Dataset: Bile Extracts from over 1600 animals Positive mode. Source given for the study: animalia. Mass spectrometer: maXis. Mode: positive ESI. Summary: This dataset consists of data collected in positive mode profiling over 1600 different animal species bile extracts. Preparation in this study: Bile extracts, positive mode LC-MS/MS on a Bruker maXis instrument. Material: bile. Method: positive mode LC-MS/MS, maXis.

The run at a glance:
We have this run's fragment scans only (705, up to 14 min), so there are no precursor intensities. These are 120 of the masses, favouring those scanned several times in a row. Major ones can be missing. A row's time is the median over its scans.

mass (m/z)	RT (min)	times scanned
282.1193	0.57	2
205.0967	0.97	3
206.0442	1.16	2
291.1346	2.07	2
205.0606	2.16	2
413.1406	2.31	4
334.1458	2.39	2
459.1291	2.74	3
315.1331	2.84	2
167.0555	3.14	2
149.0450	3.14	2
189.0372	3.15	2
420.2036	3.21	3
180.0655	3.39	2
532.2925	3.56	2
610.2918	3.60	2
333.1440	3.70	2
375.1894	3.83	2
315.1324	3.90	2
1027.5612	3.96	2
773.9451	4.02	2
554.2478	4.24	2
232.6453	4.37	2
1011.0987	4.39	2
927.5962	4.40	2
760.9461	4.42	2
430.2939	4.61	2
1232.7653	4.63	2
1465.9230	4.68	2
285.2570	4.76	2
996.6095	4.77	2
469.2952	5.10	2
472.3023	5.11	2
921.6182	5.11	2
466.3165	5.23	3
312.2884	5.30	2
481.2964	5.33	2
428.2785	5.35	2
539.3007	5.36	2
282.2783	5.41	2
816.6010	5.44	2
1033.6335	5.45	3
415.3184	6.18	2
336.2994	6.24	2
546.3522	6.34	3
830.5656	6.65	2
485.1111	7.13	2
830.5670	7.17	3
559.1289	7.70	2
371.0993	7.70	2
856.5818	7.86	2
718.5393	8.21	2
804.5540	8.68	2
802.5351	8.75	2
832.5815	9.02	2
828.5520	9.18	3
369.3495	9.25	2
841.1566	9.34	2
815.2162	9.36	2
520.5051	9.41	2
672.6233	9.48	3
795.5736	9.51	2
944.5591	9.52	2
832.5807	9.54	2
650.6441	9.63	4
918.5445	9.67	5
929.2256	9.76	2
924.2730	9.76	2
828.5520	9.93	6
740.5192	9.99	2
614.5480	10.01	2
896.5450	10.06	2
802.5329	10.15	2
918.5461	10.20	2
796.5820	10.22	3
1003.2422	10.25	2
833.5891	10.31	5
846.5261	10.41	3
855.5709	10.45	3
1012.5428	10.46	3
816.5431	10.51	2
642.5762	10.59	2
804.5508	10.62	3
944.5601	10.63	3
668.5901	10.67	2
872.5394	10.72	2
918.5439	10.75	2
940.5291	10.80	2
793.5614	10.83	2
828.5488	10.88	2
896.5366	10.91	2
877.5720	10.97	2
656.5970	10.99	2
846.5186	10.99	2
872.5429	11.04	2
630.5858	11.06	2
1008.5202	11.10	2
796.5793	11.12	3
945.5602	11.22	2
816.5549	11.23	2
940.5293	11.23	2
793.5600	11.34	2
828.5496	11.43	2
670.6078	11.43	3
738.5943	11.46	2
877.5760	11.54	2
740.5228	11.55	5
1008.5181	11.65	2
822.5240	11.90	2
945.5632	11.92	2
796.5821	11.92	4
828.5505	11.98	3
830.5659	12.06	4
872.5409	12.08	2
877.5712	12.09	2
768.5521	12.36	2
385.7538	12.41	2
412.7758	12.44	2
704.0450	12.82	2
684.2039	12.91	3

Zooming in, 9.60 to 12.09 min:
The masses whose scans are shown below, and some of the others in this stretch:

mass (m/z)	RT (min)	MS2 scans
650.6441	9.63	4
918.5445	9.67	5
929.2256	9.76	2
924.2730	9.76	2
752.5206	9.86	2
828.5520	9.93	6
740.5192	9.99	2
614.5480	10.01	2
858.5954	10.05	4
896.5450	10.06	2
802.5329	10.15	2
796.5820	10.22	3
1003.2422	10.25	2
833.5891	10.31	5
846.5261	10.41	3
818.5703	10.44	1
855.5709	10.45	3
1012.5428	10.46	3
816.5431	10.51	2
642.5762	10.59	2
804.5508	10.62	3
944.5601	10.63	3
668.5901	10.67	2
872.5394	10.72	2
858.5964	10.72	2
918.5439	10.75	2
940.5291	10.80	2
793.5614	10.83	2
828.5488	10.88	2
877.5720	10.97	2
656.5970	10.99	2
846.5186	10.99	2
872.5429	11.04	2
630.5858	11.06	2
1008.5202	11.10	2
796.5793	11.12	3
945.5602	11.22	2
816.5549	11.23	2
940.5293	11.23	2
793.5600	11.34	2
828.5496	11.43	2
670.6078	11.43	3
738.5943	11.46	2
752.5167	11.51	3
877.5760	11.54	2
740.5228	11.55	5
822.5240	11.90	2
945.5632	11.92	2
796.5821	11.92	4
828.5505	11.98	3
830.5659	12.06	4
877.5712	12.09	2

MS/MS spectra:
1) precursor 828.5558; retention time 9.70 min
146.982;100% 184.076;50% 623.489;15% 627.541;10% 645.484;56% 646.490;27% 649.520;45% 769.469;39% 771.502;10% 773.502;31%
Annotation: Tentative composition C46H80NNaO8P+. A better scan would help confirm this.
Fragment ions:
184.076 C12H10NO+
773.502 C43H75NaO8P+ (loss of C3H5N)

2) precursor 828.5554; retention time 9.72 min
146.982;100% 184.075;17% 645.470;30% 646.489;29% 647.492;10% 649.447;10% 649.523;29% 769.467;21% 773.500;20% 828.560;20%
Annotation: Tentative composition C46H80NNaO8P+. Likely class: Glycerophospholipids. A better scan would help confirm this.
Fragment ions:
184.075 C12H10NO+
646.489 C37H70NNaO4P+
828.560 precursor

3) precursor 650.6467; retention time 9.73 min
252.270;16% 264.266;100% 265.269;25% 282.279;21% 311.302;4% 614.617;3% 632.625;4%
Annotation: Tentative composition C42H84NO3+. A better scan would help confirm this. Some main peaks are unassigned, so the spectrum may be mixed.

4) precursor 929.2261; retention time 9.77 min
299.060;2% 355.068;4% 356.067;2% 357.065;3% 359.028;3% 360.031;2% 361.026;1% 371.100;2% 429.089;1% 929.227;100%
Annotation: Likely siloxane background ion.

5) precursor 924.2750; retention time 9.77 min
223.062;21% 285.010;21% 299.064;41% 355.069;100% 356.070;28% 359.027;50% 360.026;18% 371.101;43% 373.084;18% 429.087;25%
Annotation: Likely siloxane background ion.

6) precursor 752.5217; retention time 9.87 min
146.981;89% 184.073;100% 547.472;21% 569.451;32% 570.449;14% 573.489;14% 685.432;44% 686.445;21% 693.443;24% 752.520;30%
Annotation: Tentative composition C42H75NO8P+.
Fragment ions:
184.073 C5H15NO4P+
547.472 C35H63O4+
573.489 C37H65O4+
693.443 C39H66O8P+ (loss of C3H9N)
752.520 precursor

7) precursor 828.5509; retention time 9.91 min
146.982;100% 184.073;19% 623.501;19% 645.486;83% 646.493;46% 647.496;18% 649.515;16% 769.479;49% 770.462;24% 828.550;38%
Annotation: The ion is C46H80NNaO8P+. Likely class: Glycerophospholipids. A better scan would help confirm this.
Fragment ions:
769.479 C43H71NaO8P+ (loss of C3H9N)
828.550 precursor

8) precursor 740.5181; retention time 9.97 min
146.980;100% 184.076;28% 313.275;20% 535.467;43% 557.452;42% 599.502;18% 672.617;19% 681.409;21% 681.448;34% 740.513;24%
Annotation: Tentative composition C41H75NO8P+. Likely class: Glycerophospholipids.
Fragment ions:
184.076 C12H10NO+
313.275 C19H37O3+
599.502 C39H67O4+
681.448 C38H66O8P+ (loss of C3H9N)
740.513 precursor

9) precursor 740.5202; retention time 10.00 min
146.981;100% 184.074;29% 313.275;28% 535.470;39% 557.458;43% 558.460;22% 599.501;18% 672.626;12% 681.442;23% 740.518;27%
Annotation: The ion is C41H75NO8P+. Likely class: Glycerophospholipids. A better scan would help confirm this.
Fragment ions:
313.275 C19H37O3+
535.470 C34H63O4+
557.458 C36H61O4+
558.460 C32H65NO4P+
599.501 C39H67O4+
681.442 C38H66O8P+ (loss of C3H9N)
740.518 precursor

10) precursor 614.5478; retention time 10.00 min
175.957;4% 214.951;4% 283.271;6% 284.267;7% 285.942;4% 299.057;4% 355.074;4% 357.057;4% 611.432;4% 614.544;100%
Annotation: Tentative composition C38H73NNaO3+. Another ion of the same compound would help confirm this.

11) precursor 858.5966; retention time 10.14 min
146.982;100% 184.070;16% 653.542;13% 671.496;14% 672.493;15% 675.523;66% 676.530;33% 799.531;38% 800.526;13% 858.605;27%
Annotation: Tentative composition C48H86NNaO8P+.
Fragment ions:
799.531 C45H77NaO8P+ (loss of C3H9N)
800.526 C44H76NNaO8P+ (loss of C4H10)
858.605 precursor

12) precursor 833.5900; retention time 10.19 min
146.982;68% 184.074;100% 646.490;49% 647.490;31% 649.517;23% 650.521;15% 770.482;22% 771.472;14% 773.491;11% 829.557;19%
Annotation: Likely the lipid PC 40:7 (C48H82NO8P, [M+H]+). The selected precursor is its M+1 isotope peak.

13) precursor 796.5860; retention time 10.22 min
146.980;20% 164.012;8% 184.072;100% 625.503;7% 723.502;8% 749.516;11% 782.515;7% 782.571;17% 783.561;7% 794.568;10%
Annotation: Ion C45H83NO8P+, likely [M+H]+ of C45H82NO8P; structure open.
Fragment ions:
184.072 C5H15NO4P+
723.502 C41H72O8P+ (loss of C4H11N)
782.571 C44H81NO8P+ (loss of CH2)

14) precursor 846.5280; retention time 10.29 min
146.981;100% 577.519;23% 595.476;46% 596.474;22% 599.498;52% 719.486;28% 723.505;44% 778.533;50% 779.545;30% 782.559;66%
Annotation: Tentative composition C45H78NNaO10P+. Another ion of the same compound would help confirm this.

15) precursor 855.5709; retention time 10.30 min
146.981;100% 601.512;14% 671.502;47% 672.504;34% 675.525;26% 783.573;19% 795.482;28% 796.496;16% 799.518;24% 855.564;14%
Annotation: Tentative composition C48H82NNaO8P+. The selected precursor is its M+1 isotope peak.

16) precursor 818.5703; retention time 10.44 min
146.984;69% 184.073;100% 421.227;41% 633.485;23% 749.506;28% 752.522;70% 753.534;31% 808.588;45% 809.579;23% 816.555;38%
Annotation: Tentative composition C47H81NO8P+. A better scan would help confirm this.
Fragment ions:
184.073 C5H15NO4P+
749.506 C43H74O8P+ (loss of C4H7N)
752.522 C42H75NO8P+ (loss of C5H6)

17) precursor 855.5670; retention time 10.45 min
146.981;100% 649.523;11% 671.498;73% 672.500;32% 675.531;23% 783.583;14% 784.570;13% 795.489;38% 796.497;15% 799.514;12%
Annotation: Likely the lipid PC 40:7 (C48H82NO8P, [M+Na]+). The selected precursor is its M+1 isotope peak.

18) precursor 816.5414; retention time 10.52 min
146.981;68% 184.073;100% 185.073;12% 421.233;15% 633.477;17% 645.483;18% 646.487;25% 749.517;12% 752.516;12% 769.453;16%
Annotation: Tentative composition C45H80NNaO8P+. Another ion of the same compound would help confirm this.

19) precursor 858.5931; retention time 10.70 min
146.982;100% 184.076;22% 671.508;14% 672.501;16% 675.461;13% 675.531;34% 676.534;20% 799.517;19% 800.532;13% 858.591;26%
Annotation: Tentative composition C48H86NNaO8P+.
Fragment ions:
184.076 C12H10NO+
799.517 C45H77NaO8P+ (loss of C3H9N)
858.591 precursor

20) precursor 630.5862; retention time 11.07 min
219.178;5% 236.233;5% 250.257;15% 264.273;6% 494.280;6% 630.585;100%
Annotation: Tentative composition C41H76NO3+. A better scan would help confirm this.

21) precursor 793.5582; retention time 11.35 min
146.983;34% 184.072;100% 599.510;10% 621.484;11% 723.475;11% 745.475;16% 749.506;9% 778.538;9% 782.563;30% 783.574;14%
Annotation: Tentative composition C45H79NO8P+.

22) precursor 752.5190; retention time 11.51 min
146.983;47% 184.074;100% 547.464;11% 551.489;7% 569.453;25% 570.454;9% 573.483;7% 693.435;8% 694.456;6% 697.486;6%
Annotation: Tentative composition C42H75NO8P+.

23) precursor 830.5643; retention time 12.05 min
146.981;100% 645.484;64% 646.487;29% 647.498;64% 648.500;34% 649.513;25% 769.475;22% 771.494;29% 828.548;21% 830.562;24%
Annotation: Tentative composition C46H82NNaO8P+. Likely class: Glycerophospholipids.
Fragment ions:
771.494 C43H73NaO8P+ (loss of C3H9N)
830.562 precursor

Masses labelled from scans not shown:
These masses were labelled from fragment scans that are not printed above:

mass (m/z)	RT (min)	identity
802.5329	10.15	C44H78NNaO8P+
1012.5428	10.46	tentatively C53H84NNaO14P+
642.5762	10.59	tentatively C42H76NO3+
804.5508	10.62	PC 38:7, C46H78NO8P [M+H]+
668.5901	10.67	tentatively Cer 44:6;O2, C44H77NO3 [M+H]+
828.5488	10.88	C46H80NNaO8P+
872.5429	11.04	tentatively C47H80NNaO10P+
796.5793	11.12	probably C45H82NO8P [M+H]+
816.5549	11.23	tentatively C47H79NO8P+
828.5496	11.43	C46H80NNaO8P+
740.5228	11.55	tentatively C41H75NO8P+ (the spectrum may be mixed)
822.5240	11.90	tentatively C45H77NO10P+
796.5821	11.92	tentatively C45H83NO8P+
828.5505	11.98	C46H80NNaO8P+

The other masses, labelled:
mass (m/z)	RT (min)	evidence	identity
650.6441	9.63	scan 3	tentatively C42H84NO3+ (the spectrum may be mixed)
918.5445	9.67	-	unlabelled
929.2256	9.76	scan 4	probably a siloxane background ion
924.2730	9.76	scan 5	probably a siloxane background ion
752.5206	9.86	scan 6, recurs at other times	tentatively C42H75NO8P+ (perhaps background, or a peak's tail)
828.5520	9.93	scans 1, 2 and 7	tentatively C46H80NNaO8P+
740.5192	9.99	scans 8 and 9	tentatively C41H75NO8P+
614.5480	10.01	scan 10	tentatively C38H73NNaO3+
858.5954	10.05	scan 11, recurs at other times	tentatively C48H86NNaO8P+ (perhaps background, or a peak's tail)
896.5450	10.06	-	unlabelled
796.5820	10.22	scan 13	probably C45H82NO8P [M+H]+
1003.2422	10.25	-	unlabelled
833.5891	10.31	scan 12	perhaps an isotope peak of C48H83NO8P+
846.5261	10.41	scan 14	tentatively C45H78NNaO10P+
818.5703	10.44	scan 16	tentatively C47H81NO8P+
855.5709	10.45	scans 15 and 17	perhaps an isotope peak of C48H82NNaO8P+
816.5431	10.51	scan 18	tentatively C45H80NNaO8P+
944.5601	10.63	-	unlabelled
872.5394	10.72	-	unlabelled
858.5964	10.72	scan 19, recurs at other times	tentatively C48H86NNaO8P+ (perhaps background, or a peak's tail)
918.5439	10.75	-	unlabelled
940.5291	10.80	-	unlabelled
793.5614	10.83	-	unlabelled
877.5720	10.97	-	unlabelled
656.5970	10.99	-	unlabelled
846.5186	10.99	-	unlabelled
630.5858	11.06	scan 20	tentatively C41H76NO3+
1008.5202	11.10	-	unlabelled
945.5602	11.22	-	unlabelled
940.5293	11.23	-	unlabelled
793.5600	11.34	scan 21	perhaps an isotope peak of C45H79NO8P+
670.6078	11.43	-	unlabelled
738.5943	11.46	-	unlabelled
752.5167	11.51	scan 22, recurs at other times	tentatively C42H75NO8P+ (perhaps background, or a peak's tail)
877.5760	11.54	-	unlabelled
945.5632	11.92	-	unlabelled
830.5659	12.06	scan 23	tentatively C46H82NNaO8P+
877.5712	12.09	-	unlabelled